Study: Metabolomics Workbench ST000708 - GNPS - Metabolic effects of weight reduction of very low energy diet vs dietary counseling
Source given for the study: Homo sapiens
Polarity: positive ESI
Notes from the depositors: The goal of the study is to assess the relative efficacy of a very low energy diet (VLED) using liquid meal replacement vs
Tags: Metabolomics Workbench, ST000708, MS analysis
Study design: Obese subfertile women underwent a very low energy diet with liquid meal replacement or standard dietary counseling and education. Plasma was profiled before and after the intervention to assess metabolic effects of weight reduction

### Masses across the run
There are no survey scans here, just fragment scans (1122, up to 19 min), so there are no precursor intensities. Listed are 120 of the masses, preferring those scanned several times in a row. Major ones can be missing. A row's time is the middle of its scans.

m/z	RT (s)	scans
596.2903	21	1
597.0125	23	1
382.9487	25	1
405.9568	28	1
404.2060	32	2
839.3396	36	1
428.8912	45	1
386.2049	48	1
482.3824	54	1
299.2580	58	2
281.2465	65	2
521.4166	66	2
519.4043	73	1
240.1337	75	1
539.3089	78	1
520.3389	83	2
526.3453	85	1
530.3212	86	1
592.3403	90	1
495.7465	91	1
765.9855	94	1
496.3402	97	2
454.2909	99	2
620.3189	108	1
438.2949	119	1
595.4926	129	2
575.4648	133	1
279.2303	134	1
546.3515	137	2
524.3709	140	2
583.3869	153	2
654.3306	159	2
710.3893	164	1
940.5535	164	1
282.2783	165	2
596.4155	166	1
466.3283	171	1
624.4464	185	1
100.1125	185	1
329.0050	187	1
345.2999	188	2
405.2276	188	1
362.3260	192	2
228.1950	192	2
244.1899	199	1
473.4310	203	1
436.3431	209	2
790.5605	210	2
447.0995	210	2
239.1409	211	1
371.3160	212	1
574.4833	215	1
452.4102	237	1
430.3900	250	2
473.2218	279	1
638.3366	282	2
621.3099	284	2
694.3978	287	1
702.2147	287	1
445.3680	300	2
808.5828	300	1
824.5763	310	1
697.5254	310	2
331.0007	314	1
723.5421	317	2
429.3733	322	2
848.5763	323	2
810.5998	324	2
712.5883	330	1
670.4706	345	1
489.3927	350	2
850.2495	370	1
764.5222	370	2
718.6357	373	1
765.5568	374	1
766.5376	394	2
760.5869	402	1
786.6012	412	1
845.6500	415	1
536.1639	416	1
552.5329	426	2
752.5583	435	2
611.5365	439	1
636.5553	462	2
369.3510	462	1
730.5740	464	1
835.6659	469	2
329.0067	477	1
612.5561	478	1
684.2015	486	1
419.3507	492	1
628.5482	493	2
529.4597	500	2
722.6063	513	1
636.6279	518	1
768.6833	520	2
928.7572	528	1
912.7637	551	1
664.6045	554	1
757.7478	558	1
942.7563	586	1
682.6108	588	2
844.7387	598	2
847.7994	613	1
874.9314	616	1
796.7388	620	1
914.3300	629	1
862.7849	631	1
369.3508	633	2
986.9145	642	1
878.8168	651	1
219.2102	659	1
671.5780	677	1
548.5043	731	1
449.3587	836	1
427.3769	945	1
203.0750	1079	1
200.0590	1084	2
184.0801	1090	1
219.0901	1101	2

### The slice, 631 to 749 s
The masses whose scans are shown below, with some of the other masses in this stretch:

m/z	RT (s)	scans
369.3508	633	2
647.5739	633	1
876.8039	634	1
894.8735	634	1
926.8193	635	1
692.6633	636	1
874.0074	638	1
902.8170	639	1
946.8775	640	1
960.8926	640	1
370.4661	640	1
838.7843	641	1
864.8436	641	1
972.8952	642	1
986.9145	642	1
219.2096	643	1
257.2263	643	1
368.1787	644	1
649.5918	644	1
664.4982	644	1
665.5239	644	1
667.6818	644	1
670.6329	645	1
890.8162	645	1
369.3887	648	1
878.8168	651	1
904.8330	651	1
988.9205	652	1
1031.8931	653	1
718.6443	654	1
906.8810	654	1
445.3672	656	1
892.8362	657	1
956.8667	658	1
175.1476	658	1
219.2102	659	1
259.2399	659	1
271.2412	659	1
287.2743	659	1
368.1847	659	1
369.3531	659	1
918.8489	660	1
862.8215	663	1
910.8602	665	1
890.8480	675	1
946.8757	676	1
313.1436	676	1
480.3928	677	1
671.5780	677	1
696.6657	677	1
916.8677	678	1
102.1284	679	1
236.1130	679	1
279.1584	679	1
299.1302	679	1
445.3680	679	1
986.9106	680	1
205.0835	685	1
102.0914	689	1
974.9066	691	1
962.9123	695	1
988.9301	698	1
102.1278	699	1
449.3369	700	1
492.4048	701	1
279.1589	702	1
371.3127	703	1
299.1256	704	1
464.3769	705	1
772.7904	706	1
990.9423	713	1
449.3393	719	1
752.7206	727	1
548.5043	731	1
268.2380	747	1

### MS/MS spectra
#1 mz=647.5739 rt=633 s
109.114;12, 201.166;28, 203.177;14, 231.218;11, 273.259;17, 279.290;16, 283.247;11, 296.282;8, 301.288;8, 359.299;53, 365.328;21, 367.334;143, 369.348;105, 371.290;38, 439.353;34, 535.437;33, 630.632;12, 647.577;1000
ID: Tentatively the lipid CE 18:3 (C45H74O2, [M+H]+).

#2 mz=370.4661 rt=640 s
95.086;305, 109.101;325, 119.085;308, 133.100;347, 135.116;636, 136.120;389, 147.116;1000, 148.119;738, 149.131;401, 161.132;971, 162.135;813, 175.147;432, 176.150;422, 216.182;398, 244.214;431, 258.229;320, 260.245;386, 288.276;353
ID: Small ions: 161.132 C12H17+, 135.116 C10H15+, 119.085 C9H11+, 109.101 C8H13+, 95.086 C7H11+. No confident formula. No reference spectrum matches.

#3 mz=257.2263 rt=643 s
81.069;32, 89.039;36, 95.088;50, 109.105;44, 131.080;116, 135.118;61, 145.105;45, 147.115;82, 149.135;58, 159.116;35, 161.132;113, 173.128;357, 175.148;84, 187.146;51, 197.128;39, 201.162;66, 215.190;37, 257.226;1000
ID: Losses from the precursor: C4H8 to 201.162. Ion formula probably C19H29+. This spectrum alone may not be enough to confirm it.

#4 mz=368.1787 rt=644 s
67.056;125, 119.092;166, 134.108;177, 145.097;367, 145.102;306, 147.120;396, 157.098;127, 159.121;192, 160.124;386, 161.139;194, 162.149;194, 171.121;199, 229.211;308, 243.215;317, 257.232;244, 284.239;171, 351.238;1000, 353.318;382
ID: Small ions: 162.149 C8H20NO2+, 161.139 C6H17N4O+. No confident formula. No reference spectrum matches.

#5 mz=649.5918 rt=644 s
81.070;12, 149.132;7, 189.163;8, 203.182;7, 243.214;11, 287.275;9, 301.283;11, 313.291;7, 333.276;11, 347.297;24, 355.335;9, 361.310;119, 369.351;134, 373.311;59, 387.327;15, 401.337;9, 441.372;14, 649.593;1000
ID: Tentatively the lipid CE 18:2 (C45H76O2, [M+H]+).

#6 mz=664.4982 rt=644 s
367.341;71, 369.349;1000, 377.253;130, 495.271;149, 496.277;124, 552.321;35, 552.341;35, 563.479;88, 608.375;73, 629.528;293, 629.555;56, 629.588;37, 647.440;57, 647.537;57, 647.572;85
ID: Ion formula probably C39H70NO5S+. This scan alone may not settle the call.

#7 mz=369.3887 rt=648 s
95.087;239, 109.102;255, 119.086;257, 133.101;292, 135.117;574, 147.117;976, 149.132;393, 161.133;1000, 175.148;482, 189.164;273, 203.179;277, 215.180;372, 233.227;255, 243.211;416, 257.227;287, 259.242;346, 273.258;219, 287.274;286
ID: Small ions: 161.133 C12H17+, 149.132 C11H17+, 147.117 C11H15+, 135.117 C10H15+, 133.101 C10H13+. No confident formula. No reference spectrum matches.

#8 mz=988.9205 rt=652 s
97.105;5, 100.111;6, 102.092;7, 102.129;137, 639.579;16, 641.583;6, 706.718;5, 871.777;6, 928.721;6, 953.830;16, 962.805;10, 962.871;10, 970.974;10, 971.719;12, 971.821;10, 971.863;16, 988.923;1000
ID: Ion formula C63H122NO6+; adduct and structure open. This scan alone may not settle the call.

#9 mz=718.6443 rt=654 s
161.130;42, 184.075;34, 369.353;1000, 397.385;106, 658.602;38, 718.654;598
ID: Tentatively the lipid CE 22:4 (C49H80O2, [M+NH4]+).

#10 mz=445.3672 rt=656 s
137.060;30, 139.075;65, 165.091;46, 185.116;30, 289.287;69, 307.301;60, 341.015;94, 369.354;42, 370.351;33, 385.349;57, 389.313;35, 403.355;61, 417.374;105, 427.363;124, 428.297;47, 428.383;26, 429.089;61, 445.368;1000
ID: Losses from the precursor: C2H2O to 403.355. Ion formula C29H49O3+; adduct and structure open. This scan alone may not settle the call.

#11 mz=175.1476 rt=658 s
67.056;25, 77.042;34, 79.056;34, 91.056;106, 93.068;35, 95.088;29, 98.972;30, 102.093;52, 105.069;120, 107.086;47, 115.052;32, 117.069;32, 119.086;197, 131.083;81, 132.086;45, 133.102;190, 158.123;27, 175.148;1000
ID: Losses from the precursor: C4H8 to 119.086. Ion formula C13H19+; adduct and structure open. This scan alone may not settle the call.

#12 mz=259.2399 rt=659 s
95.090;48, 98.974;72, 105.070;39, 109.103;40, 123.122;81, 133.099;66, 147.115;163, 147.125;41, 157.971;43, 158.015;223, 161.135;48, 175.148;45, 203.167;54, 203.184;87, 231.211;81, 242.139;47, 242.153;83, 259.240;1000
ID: Ion formula C19H31+; adduct and structure open. This scan alone may not settle the call.

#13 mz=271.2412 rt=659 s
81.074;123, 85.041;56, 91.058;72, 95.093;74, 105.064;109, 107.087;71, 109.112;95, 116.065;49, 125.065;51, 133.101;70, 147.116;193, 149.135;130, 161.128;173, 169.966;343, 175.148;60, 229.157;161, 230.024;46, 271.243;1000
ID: Ion formula probably C20H31+.

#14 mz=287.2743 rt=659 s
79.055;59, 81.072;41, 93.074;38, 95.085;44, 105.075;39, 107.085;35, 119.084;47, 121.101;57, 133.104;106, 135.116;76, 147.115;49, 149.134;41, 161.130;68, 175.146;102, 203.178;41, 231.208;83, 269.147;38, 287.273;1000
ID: Ion formula C21H35+; adduct and structure open. This scan alone may not settle the call.

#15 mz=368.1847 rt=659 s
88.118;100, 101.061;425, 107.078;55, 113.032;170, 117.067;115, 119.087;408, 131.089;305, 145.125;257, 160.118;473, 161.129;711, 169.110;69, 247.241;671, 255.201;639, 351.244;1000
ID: Ion formula probably C22H26NO4+. This scan alone may not settle the call.

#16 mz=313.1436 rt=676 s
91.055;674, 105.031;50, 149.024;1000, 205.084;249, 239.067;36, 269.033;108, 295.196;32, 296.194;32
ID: Likely Benzyl butyl phthalate, CCCCOC(=O)c1ccccc1C(=O)OCc1ccccc1 or a close isomer (C19H20O4, [M+H]+).
Possible structures for C19H20O4 [M+H]+ (probability):
- Benzyl butyl phthalate, CCCCOC(=O)c1ccccc1C(=O)OCc1ccccc1: 0.45
- something else: 0.55

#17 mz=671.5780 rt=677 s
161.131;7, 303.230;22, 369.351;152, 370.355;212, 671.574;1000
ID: Tentatively the lipid CE 18:2 (C45H76O2, [M+Na]+).

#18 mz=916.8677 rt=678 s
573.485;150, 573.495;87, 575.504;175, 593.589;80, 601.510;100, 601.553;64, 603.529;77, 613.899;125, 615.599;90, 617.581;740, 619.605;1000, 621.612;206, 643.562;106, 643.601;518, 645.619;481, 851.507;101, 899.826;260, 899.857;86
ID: Ion formula probably C59H114NO5+.

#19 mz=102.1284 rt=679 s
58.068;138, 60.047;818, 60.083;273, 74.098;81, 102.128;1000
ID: Ion formula probably C6H16N+. Much of the strong signal is not assigned to this ion.

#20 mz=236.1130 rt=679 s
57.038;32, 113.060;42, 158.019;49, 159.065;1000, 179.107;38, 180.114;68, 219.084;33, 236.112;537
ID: Likely triacetin, CC(=O)OCC(COC(C)=O)OC(C)=O or a close isomer (C9H14O6, [M+NH4]+).
Possible structures for C9H14O6 [M+NH4]+ (probability):
- triacetin, CC(=O)OCC(COC(C)=O)OC(C)=O: 0.39
- something else: 0.61

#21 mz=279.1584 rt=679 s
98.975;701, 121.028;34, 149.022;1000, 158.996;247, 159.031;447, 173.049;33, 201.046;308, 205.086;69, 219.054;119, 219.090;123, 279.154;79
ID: Probably not a sample metabolite as such: calcium adduct ion, CaC10H27N2O4+.

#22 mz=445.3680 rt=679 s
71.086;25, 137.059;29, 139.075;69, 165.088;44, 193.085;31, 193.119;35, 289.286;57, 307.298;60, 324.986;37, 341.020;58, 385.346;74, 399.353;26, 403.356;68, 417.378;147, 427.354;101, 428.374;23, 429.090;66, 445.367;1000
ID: Losses from the precursor: C2H2O to 403.356, C2H4O2 to 385.346. Ion formula probably C29H49O3+.

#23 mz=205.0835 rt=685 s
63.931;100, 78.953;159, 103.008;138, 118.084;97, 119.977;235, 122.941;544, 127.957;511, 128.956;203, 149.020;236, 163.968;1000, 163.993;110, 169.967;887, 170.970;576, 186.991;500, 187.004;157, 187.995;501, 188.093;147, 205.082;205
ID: Losses from the precursor: C4H8 to 149.020. No confident formula. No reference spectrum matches.

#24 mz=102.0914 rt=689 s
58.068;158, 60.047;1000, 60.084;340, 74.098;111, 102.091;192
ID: Ion formula probably C5H12NO+. Much of the strong signal is not assigned to this ion.

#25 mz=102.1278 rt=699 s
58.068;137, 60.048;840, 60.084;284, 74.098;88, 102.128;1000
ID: Ion formula probably C6H16N+. Much of the strong signal is not assigned to this ion.

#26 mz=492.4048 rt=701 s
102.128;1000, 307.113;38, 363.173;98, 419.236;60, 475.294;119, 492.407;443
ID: Small ions: 102.128 C6H16N+. Ranked ion formulas (unconfirmed): C30H54NO4+, score 0.54. The first would be C30H53NO4 as [M+H]+. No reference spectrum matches.

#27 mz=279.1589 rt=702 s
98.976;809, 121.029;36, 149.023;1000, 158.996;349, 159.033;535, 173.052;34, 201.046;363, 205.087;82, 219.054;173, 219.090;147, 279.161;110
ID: Probably not a sample metabolite as such: calcium adduct ion, CaC10H27N2O4+.

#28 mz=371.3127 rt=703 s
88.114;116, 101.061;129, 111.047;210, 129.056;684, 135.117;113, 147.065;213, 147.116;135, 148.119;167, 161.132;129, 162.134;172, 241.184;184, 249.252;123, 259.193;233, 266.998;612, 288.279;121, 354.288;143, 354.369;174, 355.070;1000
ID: Ion formula probably C22H43O4+. This scan alone may not settle the call.

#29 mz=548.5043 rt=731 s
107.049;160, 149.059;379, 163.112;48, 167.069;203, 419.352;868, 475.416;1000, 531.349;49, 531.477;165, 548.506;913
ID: Losses from the precursor: NH3 to 531.477. Likely Irganox 1076, CCCCCCCCCCCCCCCCCCOC(=O)CCc1cc(C(C)(C)C)c(O)c(C(C)(C)C)c1 or a close isomer (C35H62O3, [M+NH4]+).
Possible structures for C35H62O3 [M+NH4]+ (probability):
- Irganox 1076, CCCCCCCCCCCCCCCCCCOC(=O)CCc1cc(C(C)(C)C)c(O)c(C(C)(C)C)c1: 0.39
- octadecyl 3-(2,3-ditert-butyl-4-hydroxyphenyl)propanoate, CCCCCCCCCCCCCCCCCCOC(=O)CCc1ccc(O)c(C(C)(C)C)c1C(C)(C)C: 0.03
- something else: 0.58

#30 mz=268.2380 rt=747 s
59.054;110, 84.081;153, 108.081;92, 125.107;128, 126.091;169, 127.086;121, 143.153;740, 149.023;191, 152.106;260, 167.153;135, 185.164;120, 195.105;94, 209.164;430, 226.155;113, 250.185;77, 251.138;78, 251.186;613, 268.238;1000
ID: Losses from the precursor: C3H9N to 209.164. Small ions: 143.153 C8H19N2+, 125.107 C7H13N2+, 108.081 C7H10N+, 84.081 C5H10N+. Often a marker: 84.081 (lysine or pipecolate immonium); isomers are possible. No confident formula. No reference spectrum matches.

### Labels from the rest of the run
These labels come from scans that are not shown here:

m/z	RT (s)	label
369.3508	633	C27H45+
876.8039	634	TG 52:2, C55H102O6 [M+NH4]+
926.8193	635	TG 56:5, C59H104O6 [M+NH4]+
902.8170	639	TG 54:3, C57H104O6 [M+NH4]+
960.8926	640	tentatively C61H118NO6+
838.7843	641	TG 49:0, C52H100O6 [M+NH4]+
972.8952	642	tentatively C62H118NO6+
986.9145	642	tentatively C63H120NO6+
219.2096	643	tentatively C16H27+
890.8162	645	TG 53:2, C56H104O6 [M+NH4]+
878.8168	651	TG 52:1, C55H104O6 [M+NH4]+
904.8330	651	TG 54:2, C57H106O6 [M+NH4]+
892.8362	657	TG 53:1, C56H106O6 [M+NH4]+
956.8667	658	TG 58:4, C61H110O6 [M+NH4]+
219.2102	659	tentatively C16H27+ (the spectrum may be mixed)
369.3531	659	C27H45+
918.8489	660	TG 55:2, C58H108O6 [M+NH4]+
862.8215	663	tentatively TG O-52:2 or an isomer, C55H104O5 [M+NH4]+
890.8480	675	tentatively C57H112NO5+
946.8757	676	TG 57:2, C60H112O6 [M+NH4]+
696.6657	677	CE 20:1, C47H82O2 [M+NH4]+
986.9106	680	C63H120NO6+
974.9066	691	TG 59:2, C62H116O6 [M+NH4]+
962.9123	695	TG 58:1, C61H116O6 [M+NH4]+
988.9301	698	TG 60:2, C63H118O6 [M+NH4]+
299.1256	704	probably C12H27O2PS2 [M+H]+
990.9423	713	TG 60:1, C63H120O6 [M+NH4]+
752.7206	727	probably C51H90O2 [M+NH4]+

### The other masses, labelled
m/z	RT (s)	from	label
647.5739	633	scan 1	tentatively CE 18:3, C45H74O2 [M+H]+
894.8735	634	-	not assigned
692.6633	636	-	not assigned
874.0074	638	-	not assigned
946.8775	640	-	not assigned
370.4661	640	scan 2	not assigned
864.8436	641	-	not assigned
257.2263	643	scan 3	tentatively C19H29+
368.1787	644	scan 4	not assigned
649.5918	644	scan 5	tentatively CE 18:2, C45H76O2 [M+H]+
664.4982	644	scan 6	tentatively C39H70NO5S+
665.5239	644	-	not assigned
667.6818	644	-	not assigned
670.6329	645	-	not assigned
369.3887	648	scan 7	not assigned
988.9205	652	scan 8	probably C63H122NO6+
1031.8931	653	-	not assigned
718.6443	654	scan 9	tentatively CE 22:4, C49H80O2 [M+NH4]+
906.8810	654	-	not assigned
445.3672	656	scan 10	probably C29H49O3+
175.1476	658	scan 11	probably C13H19+
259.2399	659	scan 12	probably C19H31+
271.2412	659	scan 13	tentatively C20H31+
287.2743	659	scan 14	probably C21H35+
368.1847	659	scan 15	tentatively C22H26NO4+
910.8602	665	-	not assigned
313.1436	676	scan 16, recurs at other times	likely Benzyl butyl phthalate or an isomer, C19H20O4 [M+H]+, usually a lab contaminant (perhaps background, or a peak's tail)
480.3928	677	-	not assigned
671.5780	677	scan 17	tentatively CE 18:2, C45H76O2 [M+Na]+
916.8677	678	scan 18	tentatively C59H114NO5+
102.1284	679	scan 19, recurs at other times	tentatively C6H16N+ (the spectrum may be mixed) (perhaps background, or a peak's tail)
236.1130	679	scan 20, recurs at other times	likely triacetin or an isomer, C9H14O6 [M+NH4]+ (perhaps background, or a peak's tail)
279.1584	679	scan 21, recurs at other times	probably a calcium adduct ion (perhaps background, or a peak's tail)
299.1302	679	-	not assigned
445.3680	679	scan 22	tentatively C29H49O3+
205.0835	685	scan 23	not assigned
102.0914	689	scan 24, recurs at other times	tentatively C5H12NO+ (the spectrum may be mixed) (perhaps background, or a peak's tail)
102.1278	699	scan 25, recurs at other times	tentatively C6H16N+ (the spectrum may be mixed) (perhaps background, or a peak's tail)
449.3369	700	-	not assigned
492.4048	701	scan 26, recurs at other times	not assigned (perhaps background, or a peak's tail)
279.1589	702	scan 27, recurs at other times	probably a calcium adduct ion (perhaps background, or a peak's tail)
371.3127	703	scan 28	tentatively C22H43O4+
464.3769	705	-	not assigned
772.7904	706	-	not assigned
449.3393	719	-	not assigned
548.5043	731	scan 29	likely Irganox 1076 or an isomer, C35H62O3 [M+NH4]+, usually a lab contaminant
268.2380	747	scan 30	not assigned